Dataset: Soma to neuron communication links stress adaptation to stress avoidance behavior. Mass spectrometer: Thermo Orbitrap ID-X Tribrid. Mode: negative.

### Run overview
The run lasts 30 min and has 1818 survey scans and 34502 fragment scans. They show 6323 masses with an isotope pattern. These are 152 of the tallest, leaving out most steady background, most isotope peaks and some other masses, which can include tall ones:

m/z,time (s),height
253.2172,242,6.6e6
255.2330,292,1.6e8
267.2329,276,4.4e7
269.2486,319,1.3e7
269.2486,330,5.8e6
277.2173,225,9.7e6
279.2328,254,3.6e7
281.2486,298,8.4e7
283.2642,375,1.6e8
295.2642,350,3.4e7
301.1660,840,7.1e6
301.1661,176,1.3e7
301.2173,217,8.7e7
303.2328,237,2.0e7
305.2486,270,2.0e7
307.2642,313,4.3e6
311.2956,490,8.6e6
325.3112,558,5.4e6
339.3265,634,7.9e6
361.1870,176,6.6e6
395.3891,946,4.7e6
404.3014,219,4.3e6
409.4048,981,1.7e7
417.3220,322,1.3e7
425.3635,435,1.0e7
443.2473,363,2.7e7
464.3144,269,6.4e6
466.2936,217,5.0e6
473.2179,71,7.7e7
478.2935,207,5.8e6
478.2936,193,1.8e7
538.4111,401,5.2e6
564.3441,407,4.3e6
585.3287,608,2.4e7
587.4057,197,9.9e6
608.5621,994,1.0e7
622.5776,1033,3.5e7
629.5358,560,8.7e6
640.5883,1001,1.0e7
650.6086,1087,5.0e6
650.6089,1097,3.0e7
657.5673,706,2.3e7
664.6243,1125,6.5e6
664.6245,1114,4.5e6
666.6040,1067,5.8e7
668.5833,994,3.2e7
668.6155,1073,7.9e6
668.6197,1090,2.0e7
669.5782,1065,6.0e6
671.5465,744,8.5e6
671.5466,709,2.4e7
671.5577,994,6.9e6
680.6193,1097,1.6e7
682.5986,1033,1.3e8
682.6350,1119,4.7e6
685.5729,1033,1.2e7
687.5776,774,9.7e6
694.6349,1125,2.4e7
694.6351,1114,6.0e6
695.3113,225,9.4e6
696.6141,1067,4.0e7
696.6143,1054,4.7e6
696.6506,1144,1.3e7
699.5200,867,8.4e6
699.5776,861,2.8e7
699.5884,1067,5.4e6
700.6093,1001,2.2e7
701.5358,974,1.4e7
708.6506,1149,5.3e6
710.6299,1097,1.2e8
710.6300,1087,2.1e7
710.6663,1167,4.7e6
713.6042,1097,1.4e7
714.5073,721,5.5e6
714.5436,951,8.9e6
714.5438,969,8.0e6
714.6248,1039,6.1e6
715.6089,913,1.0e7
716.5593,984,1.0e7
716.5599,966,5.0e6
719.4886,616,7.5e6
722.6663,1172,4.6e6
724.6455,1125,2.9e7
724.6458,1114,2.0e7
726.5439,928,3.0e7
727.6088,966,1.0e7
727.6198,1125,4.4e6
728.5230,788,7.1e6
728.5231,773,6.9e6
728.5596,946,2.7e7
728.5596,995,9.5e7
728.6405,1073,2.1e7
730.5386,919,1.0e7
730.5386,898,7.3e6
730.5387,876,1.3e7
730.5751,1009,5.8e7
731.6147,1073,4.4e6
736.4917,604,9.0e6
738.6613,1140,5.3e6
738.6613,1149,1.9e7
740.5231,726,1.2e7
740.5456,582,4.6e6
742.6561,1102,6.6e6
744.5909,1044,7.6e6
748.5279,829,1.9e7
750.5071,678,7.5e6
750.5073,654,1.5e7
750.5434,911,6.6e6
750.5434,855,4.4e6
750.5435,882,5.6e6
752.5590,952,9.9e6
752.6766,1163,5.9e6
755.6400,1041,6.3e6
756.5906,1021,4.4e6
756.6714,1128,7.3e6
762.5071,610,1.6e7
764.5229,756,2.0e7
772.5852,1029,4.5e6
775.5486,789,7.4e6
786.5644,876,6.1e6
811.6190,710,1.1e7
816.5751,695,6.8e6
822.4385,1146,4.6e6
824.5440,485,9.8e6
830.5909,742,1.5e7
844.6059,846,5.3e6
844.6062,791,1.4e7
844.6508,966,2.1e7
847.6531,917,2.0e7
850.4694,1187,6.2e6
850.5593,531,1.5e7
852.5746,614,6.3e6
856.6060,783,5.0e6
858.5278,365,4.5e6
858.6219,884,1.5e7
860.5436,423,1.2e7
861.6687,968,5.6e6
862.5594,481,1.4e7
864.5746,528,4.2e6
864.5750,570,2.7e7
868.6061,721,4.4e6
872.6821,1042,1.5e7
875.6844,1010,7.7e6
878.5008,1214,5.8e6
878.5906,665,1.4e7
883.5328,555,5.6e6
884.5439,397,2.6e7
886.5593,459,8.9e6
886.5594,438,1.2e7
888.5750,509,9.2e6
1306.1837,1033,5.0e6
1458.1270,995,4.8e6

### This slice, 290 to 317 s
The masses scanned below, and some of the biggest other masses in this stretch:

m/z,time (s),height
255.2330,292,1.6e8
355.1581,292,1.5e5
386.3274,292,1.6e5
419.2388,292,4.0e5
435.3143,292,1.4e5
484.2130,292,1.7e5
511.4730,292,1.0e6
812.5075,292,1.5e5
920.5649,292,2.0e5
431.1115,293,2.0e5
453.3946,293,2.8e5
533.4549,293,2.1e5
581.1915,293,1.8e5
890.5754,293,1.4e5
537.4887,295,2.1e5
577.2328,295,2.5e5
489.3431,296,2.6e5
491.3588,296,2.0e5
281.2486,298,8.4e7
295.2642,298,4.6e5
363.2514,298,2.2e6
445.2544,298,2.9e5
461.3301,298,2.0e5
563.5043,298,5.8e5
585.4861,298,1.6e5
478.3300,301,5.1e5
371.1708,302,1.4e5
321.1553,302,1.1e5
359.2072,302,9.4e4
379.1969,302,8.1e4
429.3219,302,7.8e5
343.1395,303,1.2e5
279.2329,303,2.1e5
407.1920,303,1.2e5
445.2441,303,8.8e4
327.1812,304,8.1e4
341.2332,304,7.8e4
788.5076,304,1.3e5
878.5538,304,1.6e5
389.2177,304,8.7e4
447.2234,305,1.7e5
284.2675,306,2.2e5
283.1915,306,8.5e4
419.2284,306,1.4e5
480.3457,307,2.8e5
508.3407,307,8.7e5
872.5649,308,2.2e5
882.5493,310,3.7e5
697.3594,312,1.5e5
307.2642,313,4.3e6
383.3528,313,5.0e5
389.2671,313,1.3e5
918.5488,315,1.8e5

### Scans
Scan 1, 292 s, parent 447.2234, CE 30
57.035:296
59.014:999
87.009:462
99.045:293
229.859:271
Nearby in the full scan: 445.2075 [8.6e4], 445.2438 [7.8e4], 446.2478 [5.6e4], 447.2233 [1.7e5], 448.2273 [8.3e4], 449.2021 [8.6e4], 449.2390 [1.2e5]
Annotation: Ion formula C21H35O10-; adduct and structure open.
Fragment ions:
99.045 C5H7O2-
87.009 C3H3O3-
59.014 C2H3O2-
57.035 C3H5O-

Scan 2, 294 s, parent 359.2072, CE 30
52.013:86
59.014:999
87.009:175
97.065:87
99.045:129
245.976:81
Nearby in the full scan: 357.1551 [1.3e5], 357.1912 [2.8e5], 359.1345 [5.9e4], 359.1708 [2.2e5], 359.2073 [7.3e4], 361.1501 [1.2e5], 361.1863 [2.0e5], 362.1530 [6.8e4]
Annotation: Ion formula C18H31O7-; adduct and structure open.
Fragment ions:
99.045 C5H7O2-
97.065 C6H9O-
87.009 C3H3O3-
59.014 C2H3O2-

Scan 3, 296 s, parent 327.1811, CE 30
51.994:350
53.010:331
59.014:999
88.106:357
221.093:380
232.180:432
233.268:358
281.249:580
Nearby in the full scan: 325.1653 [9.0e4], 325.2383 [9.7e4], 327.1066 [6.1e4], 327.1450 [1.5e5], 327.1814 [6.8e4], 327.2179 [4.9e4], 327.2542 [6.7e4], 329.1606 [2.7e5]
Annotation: Ion formula probably C17H27O6-. A better scan would help confirm this. The spectrum may be mixed.

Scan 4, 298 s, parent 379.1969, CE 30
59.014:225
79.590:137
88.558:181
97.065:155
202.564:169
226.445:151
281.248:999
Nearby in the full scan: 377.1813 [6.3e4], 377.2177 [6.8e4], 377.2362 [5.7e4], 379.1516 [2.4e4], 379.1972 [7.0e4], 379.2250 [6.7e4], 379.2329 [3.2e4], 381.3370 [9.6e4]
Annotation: Ion formula probably C17H31O9-. A better scan would help confirm this. Much of the strong signal is not assigned to this ion. The spectrum may be mixed.

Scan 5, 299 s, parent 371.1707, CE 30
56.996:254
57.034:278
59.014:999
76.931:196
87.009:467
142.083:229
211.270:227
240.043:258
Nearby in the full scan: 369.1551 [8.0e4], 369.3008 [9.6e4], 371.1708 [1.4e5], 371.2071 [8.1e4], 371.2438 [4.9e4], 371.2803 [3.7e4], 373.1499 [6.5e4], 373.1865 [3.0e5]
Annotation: Ion formula probably C18H27O8-. The spectrum may be mixed.
Fragment ions:
87.009 C3H3O3-
59.014 C2H3O2-
57.034 C3H5O-

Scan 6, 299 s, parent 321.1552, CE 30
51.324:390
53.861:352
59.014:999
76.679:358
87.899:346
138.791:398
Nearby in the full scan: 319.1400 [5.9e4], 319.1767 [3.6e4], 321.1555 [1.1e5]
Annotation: Ion formula probably C14H25O8-. A better scan would help confirm this. Much of the strong signal is not assigned to this ion.

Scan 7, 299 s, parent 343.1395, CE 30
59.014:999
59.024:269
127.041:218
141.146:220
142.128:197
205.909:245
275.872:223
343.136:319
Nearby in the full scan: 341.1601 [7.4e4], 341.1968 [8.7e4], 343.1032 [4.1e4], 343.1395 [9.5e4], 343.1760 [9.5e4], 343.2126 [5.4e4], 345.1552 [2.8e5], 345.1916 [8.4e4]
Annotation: Ion formula C16H23O8-; adduct and structure open. A better scan would help confirm this. The spectrum may be mixed.

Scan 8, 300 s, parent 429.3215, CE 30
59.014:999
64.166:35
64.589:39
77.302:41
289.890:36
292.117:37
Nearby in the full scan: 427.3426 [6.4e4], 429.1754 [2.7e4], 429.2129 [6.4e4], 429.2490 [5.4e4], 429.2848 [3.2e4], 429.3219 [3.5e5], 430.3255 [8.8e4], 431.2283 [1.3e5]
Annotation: Ion formula probably C24H45O6-.
Fragment ions:
59.014 C2H3O2-

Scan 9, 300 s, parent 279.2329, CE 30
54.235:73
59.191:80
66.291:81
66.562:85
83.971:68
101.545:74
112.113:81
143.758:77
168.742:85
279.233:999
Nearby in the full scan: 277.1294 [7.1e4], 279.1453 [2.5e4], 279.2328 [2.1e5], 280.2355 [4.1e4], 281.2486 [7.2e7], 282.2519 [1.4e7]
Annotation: Ion formula probably C18H31O2-. A better scan would help confirm this.

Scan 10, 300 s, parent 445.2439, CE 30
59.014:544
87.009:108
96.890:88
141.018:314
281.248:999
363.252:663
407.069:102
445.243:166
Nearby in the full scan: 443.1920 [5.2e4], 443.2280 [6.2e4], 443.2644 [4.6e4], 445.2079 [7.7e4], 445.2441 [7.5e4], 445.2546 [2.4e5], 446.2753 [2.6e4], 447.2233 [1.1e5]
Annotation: Ion formula probably C22H37O9-. A better scan would help confirm this. The spectrum may be mixed.
Fragment ions:
445.243 precursor
281.248 C18H33O2-
87.009 C3H3O3-
59.014 C2H3O2-

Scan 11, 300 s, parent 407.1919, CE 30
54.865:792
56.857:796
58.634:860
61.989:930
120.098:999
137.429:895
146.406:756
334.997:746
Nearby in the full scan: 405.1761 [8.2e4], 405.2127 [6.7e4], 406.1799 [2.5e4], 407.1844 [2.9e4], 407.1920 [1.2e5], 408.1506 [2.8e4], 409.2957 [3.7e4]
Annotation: Ion formula probably C18H31O10-. A better scan would help confirm this. Much of the strong signal is not assigned to this ion.

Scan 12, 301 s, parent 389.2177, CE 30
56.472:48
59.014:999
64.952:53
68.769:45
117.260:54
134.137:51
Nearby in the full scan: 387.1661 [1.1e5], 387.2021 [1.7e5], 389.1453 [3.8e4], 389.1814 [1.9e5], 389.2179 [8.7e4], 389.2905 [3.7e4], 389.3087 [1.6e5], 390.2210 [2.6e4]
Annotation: Ion formula probably C19H33O8-. The spectrum may be mixed.
Fragment ions:
59.014 C2H3O2-

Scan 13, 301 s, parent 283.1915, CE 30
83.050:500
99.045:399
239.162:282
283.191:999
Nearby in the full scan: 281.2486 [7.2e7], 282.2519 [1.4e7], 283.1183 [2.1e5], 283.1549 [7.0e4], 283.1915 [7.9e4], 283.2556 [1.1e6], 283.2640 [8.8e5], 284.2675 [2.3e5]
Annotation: Ion formula probably C16H27O4-. The spectrum may be mixed.
Fragment ions:
283.191 precursor
99.045 C5H7O2-
83.050 C5H7O-

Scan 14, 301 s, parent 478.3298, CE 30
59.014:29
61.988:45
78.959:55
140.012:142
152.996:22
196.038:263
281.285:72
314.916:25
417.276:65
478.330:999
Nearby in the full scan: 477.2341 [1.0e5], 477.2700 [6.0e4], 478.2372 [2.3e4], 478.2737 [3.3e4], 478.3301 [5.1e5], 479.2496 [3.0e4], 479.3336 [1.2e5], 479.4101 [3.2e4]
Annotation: Ion formula C24H49NO6P-; adduct and structure open. Likely class: Glycerophospholipids.
Fragment ions:
478.330 precursor
417.276 C22H42O5P- (loss of C2H7NO)
281.285 C19H37O-
196.038 C5H11NO5P-
152.996 C3H6O5P-
140.012 C2H7NO4P-
78.959 O3P-
59.014 C2H3O2-

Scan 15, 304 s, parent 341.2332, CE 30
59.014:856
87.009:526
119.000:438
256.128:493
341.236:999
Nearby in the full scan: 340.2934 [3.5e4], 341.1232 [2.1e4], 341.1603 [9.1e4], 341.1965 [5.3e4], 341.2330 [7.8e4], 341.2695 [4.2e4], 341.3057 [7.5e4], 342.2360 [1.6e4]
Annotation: Ion formula C19H33O5-; adduct and structure open.
Fragment ions:
341.236 precursor
87.009 C3H3O3-
59.014 C2H3O2-

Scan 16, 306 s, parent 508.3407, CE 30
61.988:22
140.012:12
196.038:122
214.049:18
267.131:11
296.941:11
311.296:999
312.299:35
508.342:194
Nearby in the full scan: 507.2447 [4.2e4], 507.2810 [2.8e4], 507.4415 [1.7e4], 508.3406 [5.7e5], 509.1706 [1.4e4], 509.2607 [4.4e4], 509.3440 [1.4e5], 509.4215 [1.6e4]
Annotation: Fragments are those of a lysophosphatidylethanolamine. Mass fits LPE 20:0, C25H52NO7P, as [M-H]-.
Fragment ions:
508.342 precursor
311.296 C20H39O2-
196.038 C5H11NO5P-

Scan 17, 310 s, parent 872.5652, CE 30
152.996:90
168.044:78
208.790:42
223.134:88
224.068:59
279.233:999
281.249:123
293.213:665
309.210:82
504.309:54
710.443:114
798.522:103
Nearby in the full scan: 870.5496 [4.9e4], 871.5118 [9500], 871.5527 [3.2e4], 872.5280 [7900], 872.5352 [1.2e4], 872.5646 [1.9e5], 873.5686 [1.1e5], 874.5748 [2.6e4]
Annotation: Ion formula probably C46H83NO12P-. Likely class: Glycerophospholipids.
Fragment ions:
504.309 C25H47NO7P-
293.213 C18H29O3-
281.249 C18H33O2-
279.233 C18H31O2-
223.134 C13H19O3-
168.044 C4H11NO4P-
152.996 C3H6O5P-

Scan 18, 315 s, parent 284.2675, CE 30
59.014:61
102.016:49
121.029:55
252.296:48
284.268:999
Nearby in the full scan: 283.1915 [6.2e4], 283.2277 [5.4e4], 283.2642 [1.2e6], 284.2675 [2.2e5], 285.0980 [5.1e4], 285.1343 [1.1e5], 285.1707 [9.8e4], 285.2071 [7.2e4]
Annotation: Ion formula C18H35O2-; adduct and structure open. What was isolated is the M+1 isotope of that ion.

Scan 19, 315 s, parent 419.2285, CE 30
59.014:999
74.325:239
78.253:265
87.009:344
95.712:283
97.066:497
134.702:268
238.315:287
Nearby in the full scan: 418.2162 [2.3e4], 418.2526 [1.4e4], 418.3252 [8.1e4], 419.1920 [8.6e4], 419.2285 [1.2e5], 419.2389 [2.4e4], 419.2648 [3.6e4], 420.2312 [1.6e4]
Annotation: Ion formula probably C20H35O9-. The spectrum may be mixed.
Fragment ions:
97.066 C6H9O-
87.009 C3H3O3-
59.014 C2H3O2-

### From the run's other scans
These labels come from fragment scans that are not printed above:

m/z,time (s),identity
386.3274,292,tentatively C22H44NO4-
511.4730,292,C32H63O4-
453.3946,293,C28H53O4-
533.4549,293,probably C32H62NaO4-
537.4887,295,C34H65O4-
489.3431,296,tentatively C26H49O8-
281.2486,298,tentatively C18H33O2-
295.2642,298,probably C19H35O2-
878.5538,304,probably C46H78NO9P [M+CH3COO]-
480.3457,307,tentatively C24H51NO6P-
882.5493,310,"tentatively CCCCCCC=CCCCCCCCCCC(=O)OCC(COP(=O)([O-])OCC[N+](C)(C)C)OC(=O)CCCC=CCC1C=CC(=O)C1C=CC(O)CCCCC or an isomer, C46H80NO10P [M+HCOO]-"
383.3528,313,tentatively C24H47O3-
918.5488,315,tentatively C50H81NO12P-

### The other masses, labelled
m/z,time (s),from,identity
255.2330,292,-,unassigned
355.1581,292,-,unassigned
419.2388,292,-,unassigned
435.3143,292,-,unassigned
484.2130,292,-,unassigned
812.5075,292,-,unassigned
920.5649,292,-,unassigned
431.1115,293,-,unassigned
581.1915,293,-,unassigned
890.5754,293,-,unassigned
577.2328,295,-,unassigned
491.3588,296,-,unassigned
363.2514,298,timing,probably [M-H+CH3COONa]- of the molecule that gives 281.2486 (tentatively C18H34O2)
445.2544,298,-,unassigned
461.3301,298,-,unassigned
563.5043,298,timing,probably [2M-H]- of the molecule that gives 281.2486 (tentatively C18H34O2)
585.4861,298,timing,probably [2M+Na-2H]- of the molecule that gives 281.2486 (tentatively C18H34O2)
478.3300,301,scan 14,C24H49NO6P-
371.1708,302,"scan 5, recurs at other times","tentatively C18H27O8- (the spectrum may be mixed) (perhaps background, or a peak's tail)"
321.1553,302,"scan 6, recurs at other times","tentatively C14H25O8- (the spectrum may be mixed) (perhaps background, or a peak's tail)"
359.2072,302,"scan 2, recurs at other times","C18H31O7- (perhaps background, or a peak's tail)"
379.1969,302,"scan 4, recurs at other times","tentatively C17H31O9- (the spectrum may be mixed) (perhaps background, or a peak's tail)"
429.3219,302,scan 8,tentatively C24H45O6-
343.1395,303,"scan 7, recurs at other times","probably C16H23O8- (the spectrum may be mixed) (perhaps background, or a peak's tail)"
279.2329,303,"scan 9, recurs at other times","tentatively C18H31O2- (perhaps background, or a peak's tail)"
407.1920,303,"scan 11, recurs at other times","tentatively C18H31O10- (the spectrum may be mixed) (perhaps background, or a peak's tail)"
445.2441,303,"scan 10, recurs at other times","tentatively C22H37O9- (the spectrum may be mixed) (perhaps background, or a peak's tail)"
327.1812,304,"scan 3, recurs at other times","tentatively C17H27O6- (the spectrum may be mixed) (perhaps background, or a peak's tail)"
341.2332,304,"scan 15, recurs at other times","C19H33O5- (perhaps background, or a peak's tail)"
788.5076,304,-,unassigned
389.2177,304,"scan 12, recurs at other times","tentatively C19H33O8- (the spectrum may be mixed) (perhaps background, or a peak's tail)"
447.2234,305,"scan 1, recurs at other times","C21H35O10- (perhaps background, or a peak's tail)"
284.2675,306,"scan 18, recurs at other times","perhaps an isotope peak of C18H35O2- (perhaps background, or a peak's tail)"
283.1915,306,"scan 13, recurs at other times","tentatively C16H27O4- (the spectrum may be mixed) (perhaps background, or a peak's tail)"
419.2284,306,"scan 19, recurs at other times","tentatively C20H35O9- (the spectrum may be mixed) (perhaps background, or a peak's tail)"
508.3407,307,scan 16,"LPE 20:0, C25H52NO7P [M-H]-"
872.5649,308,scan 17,tentatively C46H83NO12P-
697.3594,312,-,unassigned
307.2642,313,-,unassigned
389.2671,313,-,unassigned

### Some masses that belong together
- At 298 s, 4 masses probably come from one molecule, C18H34O2: 281.2486 [M-H]-, 363.2514 [M-H+CH3COONa]-, 563.5043 [2M-H]- and 585.4861 [2M+Na-2H]-.